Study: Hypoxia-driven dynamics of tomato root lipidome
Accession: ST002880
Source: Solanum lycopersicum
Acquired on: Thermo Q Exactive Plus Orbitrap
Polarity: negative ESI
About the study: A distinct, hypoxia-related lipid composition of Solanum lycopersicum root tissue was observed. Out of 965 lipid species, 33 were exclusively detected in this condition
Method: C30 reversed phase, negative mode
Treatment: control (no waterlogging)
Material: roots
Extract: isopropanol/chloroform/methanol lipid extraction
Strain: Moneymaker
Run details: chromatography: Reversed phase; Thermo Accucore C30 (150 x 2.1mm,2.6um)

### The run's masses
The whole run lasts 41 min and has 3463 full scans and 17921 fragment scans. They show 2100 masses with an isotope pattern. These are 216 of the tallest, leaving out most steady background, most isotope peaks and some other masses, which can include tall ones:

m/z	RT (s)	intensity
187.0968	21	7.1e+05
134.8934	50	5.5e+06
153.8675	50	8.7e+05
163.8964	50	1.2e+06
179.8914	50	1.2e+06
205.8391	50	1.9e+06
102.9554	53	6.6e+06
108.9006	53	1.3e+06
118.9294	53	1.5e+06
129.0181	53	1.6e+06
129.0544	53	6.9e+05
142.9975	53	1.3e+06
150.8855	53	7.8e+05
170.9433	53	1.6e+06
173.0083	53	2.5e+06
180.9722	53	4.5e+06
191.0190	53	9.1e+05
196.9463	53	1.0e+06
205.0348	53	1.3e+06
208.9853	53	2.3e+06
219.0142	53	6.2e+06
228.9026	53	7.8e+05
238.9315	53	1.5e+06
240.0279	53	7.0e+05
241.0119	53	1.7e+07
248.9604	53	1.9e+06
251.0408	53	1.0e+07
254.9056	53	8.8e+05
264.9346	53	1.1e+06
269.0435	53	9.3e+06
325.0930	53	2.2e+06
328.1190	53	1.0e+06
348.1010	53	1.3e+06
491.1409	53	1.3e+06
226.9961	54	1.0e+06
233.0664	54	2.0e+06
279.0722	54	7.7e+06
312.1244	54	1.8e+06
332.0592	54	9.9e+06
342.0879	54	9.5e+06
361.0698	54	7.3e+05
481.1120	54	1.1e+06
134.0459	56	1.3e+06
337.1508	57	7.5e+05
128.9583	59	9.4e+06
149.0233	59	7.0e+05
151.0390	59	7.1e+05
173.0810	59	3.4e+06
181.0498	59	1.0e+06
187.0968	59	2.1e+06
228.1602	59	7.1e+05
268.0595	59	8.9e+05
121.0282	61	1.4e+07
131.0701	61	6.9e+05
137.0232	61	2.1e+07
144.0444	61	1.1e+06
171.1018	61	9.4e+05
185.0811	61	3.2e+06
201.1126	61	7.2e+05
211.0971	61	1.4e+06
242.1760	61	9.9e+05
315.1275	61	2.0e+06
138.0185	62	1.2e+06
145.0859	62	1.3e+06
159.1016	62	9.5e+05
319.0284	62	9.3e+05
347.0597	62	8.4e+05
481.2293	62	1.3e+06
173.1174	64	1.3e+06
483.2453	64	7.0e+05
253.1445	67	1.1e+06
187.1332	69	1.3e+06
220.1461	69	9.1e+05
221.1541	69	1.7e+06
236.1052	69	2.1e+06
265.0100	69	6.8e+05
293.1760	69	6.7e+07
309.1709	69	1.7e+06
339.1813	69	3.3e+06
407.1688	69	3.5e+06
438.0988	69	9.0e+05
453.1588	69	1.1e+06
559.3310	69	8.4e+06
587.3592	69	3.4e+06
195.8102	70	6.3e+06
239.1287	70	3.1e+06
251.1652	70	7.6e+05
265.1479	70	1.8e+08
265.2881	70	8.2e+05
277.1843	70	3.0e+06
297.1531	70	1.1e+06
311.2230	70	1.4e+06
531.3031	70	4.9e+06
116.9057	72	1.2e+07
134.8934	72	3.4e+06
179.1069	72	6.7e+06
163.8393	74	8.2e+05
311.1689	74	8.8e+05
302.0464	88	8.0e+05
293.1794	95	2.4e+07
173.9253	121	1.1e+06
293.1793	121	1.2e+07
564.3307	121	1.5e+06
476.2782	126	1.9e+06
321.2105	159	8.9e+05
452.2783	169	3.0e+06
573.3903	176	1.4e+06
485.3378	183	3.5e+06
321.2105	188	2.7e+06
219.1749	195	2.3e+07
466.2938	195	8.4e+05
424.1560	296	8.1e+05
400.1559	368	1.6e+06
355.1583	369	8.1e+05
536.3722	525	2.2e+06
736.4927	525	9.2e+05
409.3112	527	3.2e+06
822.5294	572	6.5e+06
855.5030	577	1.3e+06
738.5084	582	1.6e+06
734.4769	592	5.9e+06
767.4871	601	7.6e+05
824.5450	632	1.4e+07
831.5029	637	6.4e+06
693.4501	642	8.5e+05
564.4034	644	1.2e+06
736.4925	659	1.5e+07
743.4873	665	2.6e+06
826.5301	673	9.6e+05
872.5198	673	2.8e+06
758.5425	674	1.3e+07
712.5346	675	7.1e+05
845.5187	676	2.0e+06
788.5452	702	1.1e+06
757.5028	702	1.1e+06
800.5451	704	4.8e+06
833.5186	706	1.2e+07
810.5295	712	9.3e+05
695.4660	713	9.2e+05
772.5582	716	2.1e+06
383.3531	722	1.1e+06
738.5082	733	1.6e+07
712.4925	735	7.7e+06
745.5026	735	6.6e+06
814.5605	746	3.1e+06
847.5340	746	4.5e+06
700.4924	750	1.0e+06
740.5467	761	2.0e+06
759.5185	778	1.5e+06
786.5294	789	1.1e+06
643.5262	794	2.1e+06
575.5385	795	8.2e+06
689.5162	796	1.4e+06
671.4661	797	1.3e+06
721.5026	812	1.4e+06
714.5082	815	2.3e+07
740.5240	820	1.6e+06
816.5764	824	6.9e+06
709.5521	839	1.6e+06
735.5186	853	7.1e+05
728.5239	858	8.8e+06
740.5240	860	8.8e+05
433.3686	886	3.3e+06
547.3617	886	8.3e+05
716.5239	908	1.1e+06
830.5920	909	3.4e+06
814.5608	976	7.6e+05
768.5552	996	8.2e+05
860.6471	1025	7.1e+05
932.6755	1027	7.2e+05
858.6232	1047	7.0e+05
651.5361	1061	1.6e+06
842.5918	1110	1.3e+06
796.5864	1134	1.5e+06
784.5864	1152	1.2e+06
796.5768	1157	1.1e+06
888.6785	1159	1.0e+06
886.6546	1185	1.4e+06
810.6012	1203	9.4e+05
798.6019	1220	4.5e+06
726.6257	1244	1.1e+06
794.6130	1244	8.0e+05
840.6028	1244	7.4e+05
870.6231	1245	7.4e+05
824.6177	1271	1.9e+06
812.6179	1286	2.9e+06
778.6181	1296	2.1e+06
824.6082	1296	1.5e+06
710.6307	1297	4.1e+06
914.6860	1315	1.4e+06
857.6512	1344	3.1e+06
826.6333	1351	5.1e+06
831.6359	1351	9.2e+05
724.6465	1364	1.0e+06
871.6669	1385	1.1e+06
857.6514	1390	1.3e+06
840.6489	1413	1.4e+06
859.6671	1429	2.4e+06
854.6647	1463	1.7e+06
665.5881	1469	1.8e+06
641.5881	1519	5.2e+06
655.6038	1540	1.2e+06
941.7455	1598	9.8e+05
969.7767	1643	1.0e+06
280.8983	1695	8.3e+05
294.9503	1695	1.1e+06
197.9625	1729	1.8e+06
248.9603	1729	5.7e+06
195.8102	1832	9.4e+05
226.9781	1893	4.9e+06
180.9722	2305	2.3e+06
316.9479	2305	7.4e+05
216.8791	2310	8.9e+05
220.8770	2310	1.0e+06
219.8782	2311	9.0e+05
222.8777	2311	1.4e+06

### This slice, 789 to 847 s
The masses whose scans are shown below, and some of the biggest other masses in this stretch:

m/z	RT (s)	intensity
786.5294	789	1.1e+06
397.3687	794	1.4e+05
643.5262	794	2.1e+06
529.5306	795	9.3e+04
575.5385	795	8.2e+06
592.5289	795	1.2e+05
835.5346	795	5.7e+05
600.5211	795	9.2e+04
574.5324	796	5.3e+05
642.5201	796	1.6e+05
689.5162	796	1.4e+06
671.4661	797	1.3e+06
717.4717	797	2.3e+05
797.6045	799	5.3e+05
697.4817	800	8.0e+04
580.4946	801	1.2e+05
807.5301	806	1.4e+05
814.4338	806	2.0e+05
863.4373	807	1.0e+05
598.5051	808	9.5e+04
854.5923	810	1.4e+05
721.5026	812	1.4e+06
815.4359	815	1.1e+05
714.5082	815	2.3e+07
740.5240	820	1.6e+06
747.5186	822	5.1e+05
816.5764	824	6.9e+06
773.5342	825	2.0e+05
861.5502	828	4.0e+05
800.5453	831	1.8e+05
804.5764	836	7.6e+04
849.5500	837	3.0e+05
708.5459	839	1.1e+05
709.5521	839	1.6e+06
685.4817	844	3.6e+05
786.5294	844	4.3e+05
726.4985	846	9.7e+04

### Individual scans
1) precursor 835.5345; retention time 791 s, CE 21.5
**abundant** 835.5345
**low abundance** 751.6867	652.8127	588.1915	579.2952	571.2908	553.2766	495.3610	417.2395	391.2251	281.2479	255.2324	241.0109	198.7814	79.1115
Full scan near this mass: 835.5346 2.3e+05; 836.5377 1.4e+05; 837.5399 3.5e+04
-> Fragments are those of a phosphatidylinositol. Mass fits PI 16:0_18:1, C43H81O13P, as [M-H]-. Chain lengths come from the fragments; sn-positions and double-bond positions are open.
Peaks:
- 835.5345 C43H80O13P- (precursor)
- 579.2952 C27H48O11P-
- 553.2766 C25H46O11P-
- 495.3610 C29H52O4P-
- 391.2251 C19H36O6P-
- 281.2479 C18H33O2-
- 255.2324 C16H31O2-
- 241.0109 C6H10O8P-

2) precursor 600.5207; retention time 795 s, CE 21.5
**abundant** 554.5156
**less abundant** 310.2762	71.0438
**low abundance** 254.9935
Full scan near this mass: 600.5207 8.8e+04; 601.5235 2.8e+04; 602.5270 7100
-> Ion formula C35H70NO6-; adduct and structure open. (p = 0.97). Class: Sphingolipids.
Peaks:
- 554.5156 C34H68NO4- (loss of CH2O2)

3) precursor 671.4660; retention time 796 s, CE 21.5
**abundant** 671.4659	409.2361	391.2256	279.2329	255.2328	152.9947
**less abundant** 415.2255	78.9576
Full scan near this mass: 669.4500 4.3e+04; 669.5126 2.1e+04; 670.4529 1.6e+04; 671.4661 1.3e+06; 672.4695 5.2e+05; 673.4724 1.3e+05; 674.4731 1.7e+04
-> [M-H]- of PA 16:0_18:2, C37H69O8P (rule-based lipid annotation). Double-bond positions are not determined.
Peaks:
- 671.4659 C37H68O8P- (precursor)
- 415.2255 C21H36O6P-
- 409.2361 C19H38O7P-
- 391.2256 C19H36O6P-
- 279.2329 C18H31O2-
- 255.2328 C16H31O2-

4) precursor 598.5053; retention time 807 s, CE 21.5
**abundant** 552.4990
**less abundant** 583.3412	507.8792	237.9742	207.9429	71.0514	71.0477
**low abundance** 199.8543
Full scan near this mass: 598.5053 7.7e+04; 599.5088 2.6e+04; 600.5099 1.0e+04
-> Ion formula C35H68NO6-; adduct and structure open. (p = 0.90). Class: Sphingolipids.
Peaks:
- 552.4990 C34H66NO4- (loss of CH2O2)

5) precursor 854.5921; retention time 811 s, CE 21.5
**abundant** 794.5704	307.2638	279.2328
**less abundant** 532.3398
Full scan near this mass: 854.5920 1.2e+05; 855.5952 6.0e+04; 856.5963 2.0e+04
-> Lipid: PC 18:2_20:2 (C46H84NO8P, [M+HCOO]-).
Peaks:
- 794.5704 C45H81NO8P- (loss of C2H4O2)
- 532.3398 C27H51NO7P-
- 307.2638 C20H35O2-
- 279.2328 C18H31O2-

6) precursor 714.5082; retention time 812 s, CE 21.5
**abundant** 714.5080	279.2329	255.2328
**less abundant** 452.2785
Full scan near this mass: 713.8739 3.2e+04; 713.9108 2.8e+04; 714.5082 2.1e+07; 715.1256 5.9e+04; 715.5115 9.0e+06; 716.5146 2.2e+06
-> phosphatidylethanolamine; PE 16:0_18:2; C39H74NO8P; [M-H]-.
Peaks:
- 714.5080 C39H73NO8P- (precursor)
- 452.2785 C21H43NO7P-
- 279.2329 C18H31O2-
- 255.2328 C16H31O2-

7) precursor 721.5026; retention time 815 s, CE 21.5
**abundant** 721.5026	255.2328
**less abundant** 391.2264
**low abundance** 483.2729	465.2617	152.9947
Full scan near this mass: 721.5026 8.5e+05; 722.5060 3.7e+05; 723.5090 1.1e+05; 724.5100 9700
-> [M-H]- of PG 16:0_16:0, C38H75O10P (rule-based lipid annotation).
Peaks:
- 721.5026 C38H74O10P- (precursor)
- 483.2729 C22H44O9P-
- 465.2617 C22H42O8P-
- 391.2264 C19H36O6P-
- 255.2328 C16H31O2-

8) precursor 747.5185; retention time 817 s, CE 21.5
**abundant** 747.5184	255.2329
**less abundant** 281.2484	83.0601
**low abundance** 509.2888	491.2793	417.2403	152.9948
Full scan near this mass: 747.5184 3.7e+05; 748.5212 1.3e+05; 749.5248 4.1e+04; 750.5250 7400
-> Lipid: PG 16:0_18:1 (C40H77O10P, [M-H]-).
Peaks:
- 747.5184 C40H76O10P- (precursor)
- 509.2888 C24H46O9P-
- 417.2403 C21H38O6P-
- 281.2484 C18H33O2-
- 255.2329 C16H31O2-
- 152.9948 C3H6O5P-

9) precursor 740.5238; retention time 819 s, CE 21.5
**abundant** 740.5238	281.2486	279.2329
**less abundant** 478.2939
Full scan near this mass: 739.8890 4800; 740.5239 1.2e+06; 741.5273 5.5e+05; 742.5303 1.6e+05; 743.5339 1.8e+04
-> [M-H]- of PE 18:1_18:2, C41H76NO8P (rule-based lipid annotation).
Peaks:
- 740.5238 C41H75NO8P- (precursor)
- 478.2939 C23H45NO7P-
- 281.2486 C18H33O2-
- 279.2329 C18H31O2-

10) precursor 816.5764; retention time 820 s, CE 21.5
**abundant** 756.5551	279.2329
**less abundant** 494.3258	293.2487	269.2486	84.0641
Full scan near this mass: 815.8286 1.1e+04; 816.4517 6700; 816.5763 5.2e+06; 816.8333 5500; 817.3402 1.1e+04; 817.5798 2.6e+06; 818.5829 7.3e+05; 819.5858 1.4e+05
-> [M+HCOO]- of PC 17:0_18:2, C43H82NO8P (rule-based lipid annotation).
Peaks:
- 756.5551 C42H79NO8P- (loss of C2H4O2)
- 494.3258 C24H49NO7P-
- 293.2487 C19H33O2-
- 279.2329 C18H31O2-
- 269.2486 C17H33O2-

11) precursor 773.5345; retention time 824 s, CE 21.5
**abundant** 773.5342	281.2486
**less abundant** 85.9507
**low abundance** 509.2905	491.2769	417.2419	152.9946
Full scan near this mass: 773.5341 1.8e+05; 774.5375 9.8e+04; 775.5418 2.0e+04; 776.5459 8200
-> [M-H]- of PG 18:1_18:1, C42H79O10P (rule-based lipid annotation).
Peaks:
- 773.5342 C42H78O10P- (precursor)
- 491.2769 C24H44O8P-
- 417.2419 C21H38O6P-
- 281.2486 C18H33O2-

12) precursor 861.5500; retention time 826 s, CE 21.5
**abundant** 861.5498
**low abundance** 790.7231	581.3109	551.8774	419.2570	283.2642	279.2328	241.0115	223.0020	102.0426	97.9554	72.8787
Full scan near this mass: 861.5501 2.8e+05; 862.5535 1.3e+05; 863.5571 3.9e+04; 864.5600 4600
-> Fragments are those of a phosphatidylinositol. Mass fits PI 18:0_18:2, C45H83O13P, as [M-H]-.
Peaks:
- 861.5498 C45H82O13P- (precursor)
- 581.3109 C27H50O11P-
- 419.2570 C21H40O6P-
- 283.2642 C18H35O2-
- 279.2328 C18H31O2-
- 241.0115 C6H10O8P-
- 223.0020 C6H8O7P-

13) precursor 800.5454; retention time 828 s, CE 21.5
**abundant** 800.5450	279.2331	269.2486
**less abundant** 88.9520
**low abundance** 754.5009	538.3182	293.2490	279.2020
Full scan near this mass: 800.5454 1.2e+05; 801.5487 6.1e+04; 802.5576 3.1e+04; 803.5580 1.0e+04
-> [M+CH3COO]- of PE 36:3, C41H76NO8P. Another ion of the same compound would help confirm this. (p = 0.90).
Peaks:
- 800.5450 C43H79NO10P- (precursor)
- 754.5009 C41H73NO9P- (loss of C2H6O)
- 293.2490 C19H33O2-
- 279.2331 C18H31O2-
- 269.2486 C17H33O2-

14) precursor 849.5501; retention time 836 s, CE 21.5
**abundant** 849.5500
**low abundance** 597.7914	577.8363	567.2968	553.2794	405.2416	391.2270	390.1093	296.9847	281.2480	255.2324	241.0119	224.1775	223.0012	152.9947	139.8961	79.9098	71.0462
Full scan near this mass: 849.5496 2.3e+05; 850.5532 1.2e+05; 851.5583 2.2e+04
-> Ion C44H82O13P-, likely [M-H]- of C44H83O13P; structure open. (p = 1.00). Class: Glycerophospholipids.
Peaks:
- 849.5500 C44H82O13P- (precursor)
- 553.2794 C25H46O11P-
- 405.2416 C20H38O6P-
- 391.2270 C26H31O3-
- 390.1093 C16H23O9P-•
- 281.2480 C18H33O2-
- 255.2324 C16H31O2-
- 241.0119 C6H10O8P-
- 223.0012 C6H8O7P-

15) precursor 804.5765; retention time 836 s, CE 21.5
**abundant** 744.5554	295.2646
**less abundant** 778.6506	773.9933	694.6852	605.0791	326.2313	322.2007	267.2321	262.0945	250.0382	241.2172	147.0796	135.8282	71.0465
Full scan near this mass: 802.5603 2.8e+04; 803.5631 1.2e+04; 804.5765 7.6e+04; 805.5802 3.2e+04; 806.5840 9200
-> [M+HCOO]- of PC 15:0_19:1, C42H82NO8P (rule-based lipid annotation).
Peaks:
- 744.5554 C41H79NO8P- (loss of C2H4O2)
- 295.2646 C19H35O2-
- 267.2321 C17H31O2-
- 241.2172 C15H29O2-

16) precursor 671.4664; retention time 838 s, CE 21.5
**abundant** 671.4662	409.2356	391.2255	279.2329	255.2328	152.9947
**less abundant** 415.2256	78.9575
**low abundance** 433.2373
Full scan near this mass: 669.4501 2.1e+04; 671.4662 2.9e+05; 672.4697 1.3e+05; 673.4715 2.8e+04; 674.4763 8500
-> Fragments are those of a phosphatidic acid. Mass fits PA 16:0_18:2, C37H69O8P, as [M-H]-.
Peaks:
- 671.4662 C37H68O8P- (precursor)
- 415.2256 C21H36O6P-
- 409.2356 C19H38O7P-
- 391.2255 C19H36O6P-
- 279.2329 C18H31O2-
- 255.2328 C16H31O2-

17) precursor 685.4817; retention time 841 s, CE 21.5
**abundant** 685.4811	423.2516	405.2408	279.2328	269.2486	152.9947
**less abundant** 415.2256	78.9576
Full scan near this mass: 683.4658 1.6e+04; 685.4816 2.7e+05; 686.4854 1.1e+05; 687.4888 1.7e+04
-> Level 3: PA 17:0_18:2 | C38H71O8P | [M-H]-.
Peaks:
- 685.4811 C38H70O8P- (precursor)
- 423.2516 C20H40O7P-
- 415.2256 C21H36O6P-
- 405.2408 C20H38O6P-
- 279.2328 C18H31O2-
- 269.2486 C17H33O2-

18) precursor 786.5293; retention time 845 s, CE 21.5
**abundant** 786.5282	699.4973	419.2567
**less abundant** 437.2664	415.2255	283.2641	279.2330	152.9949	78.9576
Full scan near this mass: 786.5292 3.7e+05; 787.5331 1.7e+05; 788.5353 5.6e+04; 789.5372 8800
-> Ion formula C42H77NO10P-; adduct and structure open. (p = 1.00). Class: Glycerophospholipids.
Peaks:
- 786.5282 C42H77NO10P- (precursor)
- 699.4973 C39H72O8P- (loss of C3H5NO2)
- 437.2664 C21H42O7P-
- 419.2567 C21H40O6P-
- 415.2255 C21H36O6P-
- 283.2641 C18H35O2-
- 279.2330 C18H31O2-
- 152.9949 C3H6O5P-

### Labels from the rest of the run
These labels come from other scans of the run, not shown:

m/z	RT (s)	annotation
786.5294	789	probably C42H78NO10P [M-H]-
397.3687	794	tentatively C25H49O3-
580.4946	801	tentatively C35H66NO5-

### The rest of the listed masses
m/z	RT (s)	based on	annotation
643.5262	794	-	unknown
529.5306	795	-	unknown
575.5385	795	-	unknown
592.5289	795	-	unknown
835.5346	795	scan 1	PI 16:0_18:1, C43H81O13P [M-H]-
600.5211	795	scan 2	C35H70NO6-
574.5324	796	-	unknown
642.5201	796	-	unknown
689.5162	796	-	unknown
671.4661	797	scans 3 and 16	PA 16:0_18:2, C37H69O8P [M-H]-
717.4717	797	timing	probably [M+HCOO]- of the molecule that gives 671.4661 (PA 16:0_18:2)
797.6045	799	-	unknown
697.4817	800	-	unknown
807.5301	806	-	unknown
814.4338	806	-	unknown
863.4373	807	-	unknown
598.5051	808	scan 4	C35H68NO6-
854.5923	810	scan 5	PC 18:2_20:2, C46H84NO8P [M+HCOO]-
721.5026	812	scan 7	PG 16:0_16:0 or its isomer BMP, C38H75O10P [M-H]-
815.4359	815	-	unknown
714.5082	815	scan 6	PE 16:0_18:2, C39H74NO8P [M-H]-
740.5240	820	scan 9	PE 18:1_18:2, C41H76NO8P [M-H]-
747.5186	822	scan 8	PG 16:0_18:1 or its isomer BMP, C40H77O10P [M-H]-
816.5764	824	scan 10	PC 17:0_18:2, C43H82NO8P [M+HCOO]-
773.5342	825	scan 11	PG 18:1_18:1 or its isomer BMP, C42H79O10P [M-H]-
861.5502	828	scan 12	PI 18:0_18:2, C45H83O13P [M-H]-
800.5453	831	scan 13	likely PE 36:3, C41H76NO8P [M+CH3COO]-
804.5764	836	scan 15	PC 15:0_19:1, C42H82NO8P [M+HCOO]-
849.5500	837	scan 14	probably C44H83O13P [M-H]-
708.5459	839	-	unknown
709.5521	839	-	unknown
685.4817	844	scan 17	PA 17:0_18:2, C38H71O8P [M-H]-
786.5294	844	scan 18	C42H77NO10P-
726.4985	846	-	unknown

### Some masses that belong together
- At 797 s, 2 masses probably come from one molecule, PA 16:0_18:2 (C37H69O8P): 671.4661 [M-H]- and 717.4717 [M+HCOO]-.